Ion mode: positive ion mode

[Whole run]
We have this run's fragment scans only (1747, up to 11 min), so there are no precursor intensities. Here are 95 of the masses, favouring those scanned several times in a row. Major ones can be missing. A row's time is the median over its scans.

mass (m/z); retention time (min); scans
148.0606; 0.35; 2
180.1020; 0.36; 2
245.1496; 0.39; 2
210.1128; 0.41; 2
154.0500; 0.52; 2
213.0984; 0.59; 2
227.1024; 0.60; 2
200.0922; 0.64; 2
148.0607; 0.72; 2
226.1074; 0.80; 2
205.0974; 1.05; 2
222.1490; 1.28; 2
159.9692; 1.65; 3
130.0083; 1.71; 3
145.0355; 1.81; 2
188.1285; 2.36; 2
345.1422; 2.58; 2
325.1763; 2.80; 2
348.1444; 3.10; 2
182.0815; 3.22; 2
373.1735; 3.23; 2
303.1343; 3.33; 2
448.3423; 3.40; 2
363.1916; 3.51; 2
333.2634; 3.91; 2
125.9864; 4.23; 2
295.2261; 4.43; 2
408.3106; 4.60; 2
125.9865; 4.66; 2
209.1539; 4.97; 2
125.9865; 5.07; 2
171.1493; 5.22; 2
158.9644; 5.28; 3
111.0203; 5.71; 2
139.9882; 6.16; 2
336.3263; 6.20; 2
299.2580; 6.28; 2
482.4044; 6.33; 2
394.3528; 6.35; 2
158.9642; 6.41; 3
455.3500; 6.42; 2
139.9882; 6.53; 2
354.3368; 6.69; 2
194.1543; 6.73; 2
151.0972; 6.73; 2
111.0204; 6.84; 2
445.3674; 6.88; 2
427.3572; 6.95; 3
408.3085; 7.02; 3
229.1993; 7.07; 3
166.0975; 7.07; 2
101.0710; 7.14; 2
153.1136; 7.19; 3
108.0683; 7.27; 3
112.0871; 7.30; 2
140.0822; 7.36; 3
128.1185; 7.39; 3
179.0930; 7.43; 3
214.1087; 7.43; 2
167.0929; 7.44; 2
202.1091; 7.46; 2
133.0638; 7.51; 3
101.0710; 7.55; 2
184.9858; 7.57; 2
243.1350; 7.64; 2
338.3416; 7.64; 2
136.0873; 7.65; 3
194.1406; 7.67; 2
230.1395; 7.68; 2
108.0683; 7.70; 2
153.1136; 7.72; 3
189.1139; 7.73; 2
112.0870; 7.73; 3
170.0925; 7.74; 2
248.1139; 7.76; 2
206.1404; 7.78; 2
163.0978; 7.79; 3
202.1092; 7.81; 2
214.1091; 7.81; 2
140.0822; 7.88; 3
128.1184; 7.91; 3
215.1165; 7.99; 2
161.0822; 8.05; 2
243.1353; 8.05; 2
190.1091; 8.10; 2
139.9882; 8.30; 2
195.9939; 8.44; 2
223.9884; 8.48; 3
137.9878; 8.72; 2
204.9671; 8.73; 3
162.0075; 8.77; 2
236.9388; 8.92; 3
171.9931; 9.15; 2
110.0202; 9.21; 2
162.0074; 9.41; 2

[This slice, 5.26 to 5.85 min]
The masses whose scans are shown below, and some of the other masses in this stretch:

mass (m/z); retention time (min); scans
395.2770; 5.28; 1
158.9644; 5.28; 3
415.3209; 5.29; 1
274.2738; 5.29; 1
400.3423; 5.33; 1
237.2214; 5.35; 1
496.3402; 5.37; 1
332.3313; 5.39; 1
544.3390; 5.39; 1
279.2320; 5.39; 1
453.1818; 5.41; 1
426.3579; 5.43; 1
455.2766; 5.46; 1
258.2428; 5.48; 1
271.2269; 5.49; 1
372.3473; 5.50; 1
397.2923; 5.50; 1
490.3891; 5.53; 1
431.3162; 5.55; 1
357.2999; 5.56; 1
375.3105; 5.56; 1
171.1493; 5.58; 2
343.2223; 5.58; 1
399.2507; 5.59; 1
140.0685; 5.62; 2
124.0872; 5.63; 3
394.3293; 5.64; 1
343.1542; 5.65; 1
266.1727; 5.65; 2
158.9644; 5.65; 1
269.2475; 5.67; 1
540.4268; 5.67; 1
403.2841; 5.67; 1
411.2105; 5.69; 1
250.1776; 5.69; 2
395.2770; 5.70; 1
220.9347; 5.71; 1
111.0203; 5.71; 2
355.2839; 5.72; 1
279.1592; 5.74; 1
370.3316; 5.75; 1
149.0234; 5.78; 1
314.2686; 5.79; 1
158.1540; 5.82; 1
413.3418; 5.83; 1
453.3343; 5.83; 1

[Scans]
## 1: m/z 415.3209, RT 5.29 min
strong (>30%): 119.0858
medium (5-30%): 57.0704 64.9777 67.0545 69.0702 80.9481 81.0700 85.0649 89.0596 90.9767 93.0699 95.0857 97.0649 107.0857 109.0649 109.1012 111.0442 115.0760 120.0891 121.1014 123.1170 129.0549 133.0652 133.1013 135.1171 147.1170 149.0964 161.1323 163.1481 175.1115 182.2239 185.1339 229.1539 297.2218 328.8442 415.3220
The ion is C27H43O3+. Confidence 1.00. Class: Steroids and steroid derivatives.
Ranked candidates:
22% Calcitetrol, C=C1C(=CC=C2CCCC3(C)C2CCC3C(C)CCC(O)C(C)(C)O)CC(O)CC1O as [M+H-H2O]+
7% C=C1C(=CC=C2CCCC3(C)C2CCC3C(C)CC=CC(C)(C)O)CC(O)CC1O as [M+H]+
4% 25-hydroxy-24-oxocalciol, C=C1CCC(O)CC1=CC=C1CCCC2(C)C1CCC2C(C)CCC(=O)C(C)(C)O as [M+H]+
4% C=C1CCC(O)CC1=CC=C1CCCC2(C)C1CCC2C(C)CC(=O)C(O)C(C)C as [M+H]+
63% other
Peak assignments:
415.3220 C27H43O3+ (precursor)
297.2218 C21H29O+
175.1115 C12H15O+
163.1481 C12H19+
161.1323 C12H17+
149.0964 C10H13O+
147.1170 C11H15+
135.1171 C10H15+
133.1013 C10H13+
133.0652 C9H9O+
129.0549 C6H9O3+
123.1170 C9H15+
121.1014 C9H13+
119.0858 C9H11+
115.0760 C6H11O2+
111.0442 C6H7O2+
109.1012 C8H13+
109.0649 C7H9O+
107.0857 C8H11+
97.0649 C6H9O+
95.0857 C7H11+
93.0699 C7H9+
85.0649 C5H9O+
81.0700 C6H9+
69.0702 C5H9+
67.0545 C5H7+
57.0704 C4H9+

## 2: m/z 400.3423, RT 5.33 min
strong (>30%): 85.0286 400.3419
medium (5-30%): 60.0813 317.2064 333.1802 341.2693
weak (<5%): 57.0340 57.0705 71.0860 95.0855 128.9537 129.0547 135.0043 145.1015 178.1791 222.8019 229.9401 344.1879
[M+H]+ of CAR 16:0, C23H45NO4 (rule-based lipid annotation).
Peak assignments:
400.3419 C23H46NO4+ (precursor)
341.2693 C20H37O4+
85.0286 C4H5O2+
60.0813 C3H10N+

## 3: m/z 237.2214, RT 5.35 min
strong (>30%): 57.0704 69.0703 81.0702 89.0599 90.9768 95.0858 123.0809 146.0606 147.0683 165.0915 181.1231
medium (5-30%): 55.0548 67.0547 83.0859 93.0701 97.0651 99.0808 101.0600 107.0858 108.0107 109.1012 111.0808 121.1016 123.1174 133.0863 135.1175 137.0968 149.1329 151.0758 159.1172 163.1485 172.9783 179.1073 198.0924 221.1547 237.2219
The ion is C16H29O+. Confidence 0.99.
Peak assignments:
237.2219 C16H29O+ (precursor)
163.1485 C12H19+
149.1329 C11H17+
137.0968 C9H13O+
135.1175 C10H15+
123.1174 C9H15+
123.0809 C8H11O+
121.1016 C9H13+
111.0808 C7H11O+
109.1012 C8H13+
107.0858 C8H11+
99.0808 C6H11O+
97.0651 C6H9O+
95.0858 C7H11+
93.0701 C7H9+
83.0859 C6H11+
81.0702 C6H9+
69.0703 C5H9+
67.0547 C5H7+
57.0704 C4H9+
55.0548 C4H7+

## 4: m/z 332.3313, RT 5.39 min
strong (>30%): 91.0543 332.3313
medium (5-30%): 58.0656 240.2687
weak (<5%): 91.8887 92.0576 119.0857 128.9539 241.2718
The ion is C23H42N+. Confidence 1.00. Class: Benzene and substituted derivatives.
Peak assignments:
332.3313 C23H42N+ (precursor)
240.2687 C16H34N+
119.0857 C9H11+
91.0543 C7H7+
58.0656 C3H8N+

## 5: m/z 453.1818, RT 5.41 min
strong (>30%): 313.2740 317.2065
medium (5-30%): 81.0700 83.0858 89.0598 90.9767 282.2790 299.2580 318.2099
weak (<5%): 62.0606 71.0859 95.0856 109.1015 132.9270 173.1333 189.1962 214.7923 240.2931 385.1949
Small ions: 89.0598 C4H9O2+, 83.0858 C6H11+, 81.0700 C6H9+.

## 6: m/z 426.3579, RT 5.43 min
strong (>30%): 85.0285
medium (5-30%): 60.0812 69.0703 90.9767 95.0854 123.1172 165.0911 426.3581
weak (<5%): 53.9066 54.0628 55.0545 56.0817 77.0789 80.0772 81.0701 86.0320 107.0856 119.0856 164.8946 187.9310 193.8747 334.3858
The ion is C25H48NO4+. Confidence 1.00. Class: Fatty Acyls.
Peak assignments:
426.3581 C25H48NO4+ (precursor)
165.0911 C10H13O2+
123.1172 C9H15+
119.0856 C9H11+
95.0854 C7H11+
85.0285 C4H5O2+
81.0701 C6H9+
69.0703 C5H9+
60.0812 C3H10N+

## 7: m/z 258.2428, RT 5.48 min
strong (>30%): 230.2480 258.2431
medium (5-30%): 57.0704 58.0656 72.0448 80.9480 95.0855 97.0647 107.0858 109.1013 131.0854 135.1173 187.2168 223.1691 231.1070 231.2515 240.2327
Ion C15H32NO2+, likely [M+H]+ of C15H31NO2; structure open. Confidence 0.86.
Peak assignments:
258.2431 C15H32NO2+ (precursor)
240.2327 C15H30NO+
230.2480 C14H32NO+
135.1173 C10H15+
109.1013 C8H13+
107.0858 C8H11+
97.0647 C6H9O+
95.0855 C7H11+
72.0448 C3H6NO+
58.0656 C3H8N+
57.0704 C4H9+

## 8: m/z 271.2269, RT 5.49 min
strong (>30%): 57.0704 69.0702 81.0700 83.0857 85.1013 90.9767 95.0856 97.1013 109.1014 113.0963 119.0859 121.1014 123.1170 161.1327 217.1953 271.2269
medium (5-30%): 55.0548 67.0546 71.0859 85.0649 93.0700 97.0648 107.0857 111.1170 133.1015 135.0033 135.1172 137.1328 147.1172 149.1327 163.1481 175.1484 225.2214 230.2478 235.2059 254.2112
Ion C16H31O3+, likely [M+H]+ of C16H30O3; structure open. Confidence 0.93. Class: Fatty Acyls.
Peak assignments:
271.2269 C16H31O3+ (precursor)
235.2059 C16H27O+
225.2214 C15H29O+
217.1953 C16H25+
175.1484 C13H19+
149.1327 C11H17+
147.1172 C11H15+
137.1328 C10H17+
135.1172 C10H15+
133.1015 C10H13+
123.1170 C9H15+
121.1014 C9H13+
119.0859 C9H11+
113.0963 C7H13O+
111.1170 C8H15+
109.1014 C8H13+
107.0857 C8H11+
97.1013 C7H13+
97.0648 C6H9O+
95.0856 C7H11+
93.0700 C7H9+
85.1013 C6H13+
85.0649 C5H9O+
83.0857 C6H11+
81.0700 C6H9+
71.0859 C5H11+
69.0702 C5H9+
67.0546 C5H7+
57.0704 C4H9+
55.0548 C4H7+

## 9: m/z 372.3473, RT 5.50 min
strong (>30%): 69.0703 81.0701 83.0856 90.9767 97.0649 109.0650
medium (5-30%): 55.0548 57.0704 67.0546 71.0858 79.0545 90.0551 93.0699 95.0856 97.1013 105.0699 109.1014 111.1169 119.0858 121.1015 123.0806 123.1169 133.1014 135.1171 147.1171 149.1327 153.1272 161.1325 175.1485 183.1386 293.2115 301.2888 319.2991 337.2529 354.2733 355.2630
Ion C22H46NO3+, likely [M+NH4]+ of C22H42O3; structure open. Confidence 0.93.
Peak assignments:
319.2991 C22H39O+
301.2888 C22H37+
183.1386 C11H19O2+
175.1485 C13H19+
161.1325 C12H17+
153.1272 C10H17O+
149.1327 C11H17+
147.1171 C11H15+
135.1171 C10H15+
133.1014 C10H13+
123.1169 C9H15+
123.0806 C8H11O+
121.1015 C9H13+
119.0858 C9H11+
111.1169 C8H15+
109.1014 C8H13+
109.0650 C7H9O+
105.0699 C8H9+
97.1013 C7H13+
97.0649 C6H9O+
95.0856 C7H11+
93.0699 C7H9+
83.0856 C6H11+
81.0701 C6H9+
79.0545 C6H7+
71.0858 C5H11+
69.0703 C5H9+
67.0546 C5H7+
57.0704 C4H9+
55.0548 C4H7+

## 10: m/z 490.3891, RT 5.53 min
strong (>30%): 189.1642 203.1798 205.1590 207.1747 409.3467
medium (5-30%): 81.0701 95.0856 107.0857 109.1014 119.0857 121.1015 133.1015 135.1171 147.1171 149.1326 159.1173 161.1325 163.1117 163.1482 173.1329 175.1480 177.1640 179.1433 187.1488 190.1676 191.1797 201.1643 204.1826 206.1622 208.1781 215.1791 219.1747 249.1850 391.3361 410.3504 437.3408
[M+NH4]+ of C30H48O4; probably Maslinic acid, CC1(C)CCC2(C(=O)O)CCC3(C)C(=CCC4C5(C)CC(O)C(O)C(C)(C)C5CCC43C)C2C1 or a near isomer. Confidence 0.77. Class: Prenol lipids.
Ranked candidates for C30H48O4 [M+NH4]+:
32% Maslinic acid, CC1(C)CCC2(C(=O)O)CCC3(C)C(=CCC4C5(C)CC(O)C(O)C(C)(C)C5CCC43C)C2C1
20% Corosolic acid, CC1CCC2(C(=O)O)CCC3(C)C(=CCC4C5(C)CC(O)C(O)C(C)(C)C5CCC43C)C2C1C
48% other
Peak assignments:
437.3408 C30H45O2+
409.3467 C29H45O+
391.3361 C29H43+
249.1850 C16H25O2+
219.1747 C15H23O+
215.1791 C16H23+
207.1747 C14H23O+
205.1590 C14H21O+
203.1798 C15H23+
201.1643 C15H21+
191.1797 C14H23+
189.1642 C14H21+
187.1488 C14H19+
179.1433 C12H19O+
177.1640 C13H21+
175.1480 C13H19+
173.1329 C13H17+
163.1482 C12H19+
163.1117 C11H15O+
161.1325 C12H17+
159.1173 C12H15+
149.1326 C11H17+
147.1171 C11H15+
135.1171 C10H15+
133.1015 C10H13+
121.1015 C9H13+
119.0857 C9H11+
109.1014 C8H13+
107.0857 C8H11+
95.0856 C7H11+
81.0701 C6H9+

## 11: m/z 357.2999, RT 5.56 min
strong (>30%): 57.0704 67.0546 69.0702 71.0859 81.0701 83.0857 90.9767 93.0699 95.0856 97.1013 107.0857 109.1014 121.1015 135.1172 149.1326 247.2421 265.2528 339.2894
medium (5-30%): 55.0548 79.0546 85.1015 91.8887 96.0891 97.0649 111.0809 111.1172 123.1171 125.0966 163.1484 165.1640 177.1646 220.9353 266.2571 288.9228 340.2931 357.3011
The ion is C21H41O4+. Confidence 1.00. Class: Glycerolipids.
Peak assignments:
357.3011 C21H41O4+ (precursor)
339.2894 C21H39O3+
265.2528 C18H33O+
247.2421 C18H31+
177.1646 C13H21+
165.1640 C12H21+
163.1484 C12H19+
149.1326 C11H17+
135.1172 C10H15+
125.0966 C8H13O+
123.1171 C9H15+
121.1015 C9H13+
111.1172 C8H15+
111.0809 C7H11O+
109.1014 C8H13+
107.0857 C8H11+
97.1013 C7H13+
97.0649 C6H9O+
95.0856 C7H11+
93.0699 C7H9+
85.1015 C6H13+
83.0857 C6H11+
81.0701 C6H9+
79.0546 C6H7+
71.0859 C5H11+
69.0702 C5H9+
67.0546 C5H7+
57.0704 C4H9+
55.0548 C4H7+

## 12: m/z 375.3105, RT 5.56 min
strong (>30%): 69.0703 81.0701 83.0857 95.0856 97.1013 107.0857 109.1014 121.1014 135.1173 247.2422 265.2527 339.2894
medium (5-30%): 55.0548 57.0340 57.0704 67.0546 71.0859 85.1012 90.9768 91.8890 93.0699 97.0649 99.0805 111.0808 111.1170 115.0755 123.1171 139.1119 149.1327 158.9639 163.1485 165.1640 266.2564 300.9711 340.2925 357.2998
Likely the lipid MG 18:0;O (C21H42O5, [M+H]+). Confidence 0.86.
Peak assignments:
357.2998 C21H41O4+
339.2894 C21H39O3+
265.2527 C18H33O+
247.2422 C18H31+
165.1640 C12H21+
163.1485 C12H19+
149.1327 C11H17+
139.1119 C9H15O+
135.1173 C10H15+
123.1171 C9H15+
121.1014 C9H13+
115.0755 C6H11O2+
111.1170 C8H15+
111.0808 C7H11O+
109.1014 C8H13+
107.0857 C8H11+
99.0805 C6H11O+
97.1013 C7H13+
97.0649 C6H9O+
95.0856 C7H11+
93.0699 C7H9+
85.1012 C6H13+
83.0857 C6H11+
81.0701 C6H9+
71.0859 C5H11+
69.0703 C5H9+
67.0546 C5H7+
57.0704 C4H9+
57.0340 C3H5O+
55.0548 C4H7+

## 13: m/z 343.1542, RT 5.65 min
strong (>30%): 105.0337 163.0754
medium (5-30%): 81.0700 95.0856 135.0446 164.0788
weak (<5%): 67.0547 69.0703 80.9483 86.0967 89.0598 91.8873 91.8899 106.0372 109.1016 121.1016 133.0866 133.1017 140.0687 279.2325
The ion is C20H23O5+. Confidence 1.00. Class: Benzene and substituted derivatives.
Peak assignments:
163.0754 C10H11O2+
135.0446 C8H7O2+
109.1016 C8H13+
105.0337 C7H5O+
95.0856 C7H11+
81.0700 C6H9+

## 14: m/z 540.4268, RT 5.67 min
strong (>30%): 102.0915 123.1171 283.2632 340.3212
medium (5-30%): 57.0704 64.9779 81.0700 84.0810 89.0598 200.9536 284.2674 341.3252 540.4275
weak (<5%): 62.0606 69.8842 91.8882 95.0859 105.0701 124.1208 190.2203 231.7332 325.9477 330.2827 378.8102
Ion C31H58NO6+, likely [M+H]+ of C31H57NO6; structure open. Confidence 0.93. Class: Fatty Acyls.
Ranked candidates for C31H57NO6 [M+H]+:
23% CCCCCCCCCCCCCCCC(=O)OCCN1C(C)(C)CC(OC(=O)CCC(=O)O)CC1(C)C (in silico)
77% other
Peak assignments:
540.4275 C31H58NO6+ (precursor)
340.3212 C21H42NO2+
283.2632 C18H35O2+
123.1171 C9H15+
105.0701 C8H9+
102.0915 C5H12NO+
84.0810 C5H10N+
81.0700 C6H9+
57.0704 C4H9+

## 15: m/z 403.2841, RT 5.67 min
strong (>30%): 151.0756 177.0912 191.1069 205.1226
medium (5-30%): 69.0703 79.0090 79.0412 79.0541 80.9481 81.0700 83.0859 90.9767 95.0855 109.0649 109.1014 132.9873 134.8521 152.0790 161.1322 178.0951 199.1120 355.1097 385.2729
The ion is C25H39O4+. Confidence 0.99. Class: Prenol lipids.
Peak assignments:
205.1226 C13H17O2+
199.1120 C14H15O+
191.1069 C12H15O2+
177.0912 C11H13O2+
161.1322 C12H17+
151.0756 C9H11O2+
109.1014 C8H13+
109.0649 C7H9O+
95.0855 C7H11+
83.0859 C6H11+
81.0700 C6H9+
79.0541 C6H7+
69.0703 C5H9+

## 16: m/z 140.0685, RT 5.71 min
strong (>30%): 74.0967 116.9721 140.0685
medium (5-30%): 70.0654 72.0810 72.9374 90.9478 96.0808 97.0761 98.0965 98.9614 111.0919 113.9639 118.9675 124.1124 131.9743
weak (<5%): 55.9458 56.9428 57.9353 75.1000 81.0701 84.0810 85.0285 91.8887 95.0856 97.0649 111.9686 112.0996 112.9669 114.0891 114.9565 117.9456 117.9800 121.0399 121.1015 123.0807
Small ions: 72.0810 C4H10N+, 70.0654 C4H8N+.

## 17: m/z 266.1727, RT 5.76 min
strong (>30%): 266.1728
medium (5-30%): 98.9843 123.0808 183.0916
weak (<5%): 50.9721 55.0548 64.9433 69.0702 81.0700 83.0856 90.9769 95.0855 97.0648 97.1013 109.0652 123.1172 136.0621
Ion C13H25NNaO3+, likely [M+Na]+ of C13H25NO3; structure open. Confidence 0.90. Class: Fatty Acyls. Another ion of the same compound would help confirm this.
Peak assignments:
266.1728 C13H25NNaO3+ (precursor)
123.1172 C9H15+
123.0808 C8H11O+
109.0652 C7H9O+
97.1013 C7H13+
97.0648 C6H9O+
95.0855 C7H11+
83.0856 C6H11+
81.0700 C6H9+
69.0702 C5H9+
55.0548 C4H7+

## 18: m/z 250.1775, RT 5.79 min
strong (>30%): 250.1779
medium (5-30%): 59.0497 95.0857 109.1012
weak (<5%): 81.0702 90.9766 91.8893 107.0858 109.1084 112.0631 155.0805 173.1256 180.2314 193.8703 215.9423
The ion is C13H25NNaO2+. Another ion of the same compound would help confirm this.

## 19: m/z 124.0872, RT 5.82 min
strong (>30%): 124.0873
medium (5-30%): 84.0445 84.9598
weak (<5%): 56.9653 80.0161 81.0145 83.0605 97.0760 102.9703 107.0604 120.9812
Tentative composition C6H10N3+. The call may need more than this one scan.

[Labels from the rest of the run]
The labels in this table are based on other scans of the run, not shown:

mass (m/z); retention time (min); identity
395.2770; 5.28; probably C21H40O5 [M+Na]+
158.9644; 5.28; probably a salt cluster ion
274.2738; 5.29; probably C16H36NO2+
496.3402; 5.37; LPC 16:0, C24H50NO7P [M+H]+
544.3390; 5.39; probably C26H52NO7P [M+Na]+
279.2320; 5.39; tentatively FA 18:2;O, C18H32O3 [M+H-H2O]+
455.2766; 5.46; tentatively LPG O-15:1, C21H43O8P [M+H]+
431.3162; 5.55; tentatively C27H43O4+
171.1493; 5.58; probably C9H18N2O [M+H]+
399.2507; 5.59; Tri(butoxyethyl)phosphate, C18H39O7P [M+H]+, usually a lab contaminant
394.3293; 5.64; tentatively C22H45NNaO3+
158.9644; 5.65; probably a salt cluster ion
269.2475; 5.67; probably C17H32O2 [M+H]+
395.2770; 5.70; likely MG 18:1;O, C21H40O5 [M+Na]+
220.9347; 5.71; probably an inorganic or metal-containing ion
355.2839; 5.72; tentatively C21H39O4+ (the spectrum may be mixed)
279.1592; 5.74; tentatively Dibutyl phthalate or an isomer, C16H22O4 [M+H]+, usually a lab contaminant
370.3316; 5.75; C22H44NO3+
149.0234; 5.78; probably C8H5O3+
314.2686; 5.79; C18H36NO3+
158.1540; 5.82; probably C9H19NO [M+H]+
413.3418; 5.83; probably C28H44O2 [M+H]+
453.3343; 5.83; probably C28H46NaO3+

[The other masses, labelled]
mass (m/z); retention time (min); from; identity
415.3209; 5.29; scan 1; C27H43O3+
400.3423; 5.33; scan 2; CAR 16:0, C23H45NO4 [M+H]+
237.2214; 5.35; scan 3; C16H29O+
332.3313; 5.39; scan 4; C23H42N+
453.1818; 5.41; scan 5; unassigned
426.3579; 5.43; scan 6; C25H48NO4+
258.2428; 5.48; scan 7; probably C15H31NO2 [M+H]+
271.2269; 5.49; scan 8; probably C16H30O3 [M+H]+
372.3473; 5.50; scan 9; probably C22H42O3 [M+NH4]+
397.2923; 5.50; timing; probably [M+Na]+ of the molecule that gives 375.3105 (likely MG 18:0;O)
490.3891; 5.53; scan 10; likely Maslinic acid or an isomer, C30H48O4 [M+NH4]+
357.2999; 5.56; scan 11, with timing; probably [M+H-H2O]+ of the molecule that gives 375.3105 (likely MG 18:0;O)
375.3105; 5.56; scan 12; likely MG 18:0;O, C21H42O5 [M+H]+
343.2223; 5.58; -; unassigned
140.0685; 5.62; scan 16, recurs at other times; unassigned (perhaps background, or a peak's tail)
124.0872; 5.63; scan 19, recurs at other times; tentatively C6H10N3+ (perhaps background, or a peak's tail)
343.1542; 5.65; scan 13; C20H23O5+
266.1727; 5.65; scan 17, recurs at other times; probably C13H25NO3 [M+Na]+ (perhaps background, or a peak's tail)
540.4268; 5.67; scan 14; probably C31H57NO6 [M+H]+
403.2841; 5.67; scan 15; C25H39O4+
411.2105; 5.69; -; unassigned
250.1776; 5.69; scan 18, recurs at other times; probably C13H25NNaO2+ (perhaps background, or a peak's tail)
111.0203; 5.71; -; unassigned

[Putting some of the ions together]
- At 5.56 min, 3 masses probably come from one molecule, likely MG 18:0;O (C21H42O5): 375.3105 [M+H]+, 397.2923 [M+Na]+ and 357.2999 [M+H-H2O]+.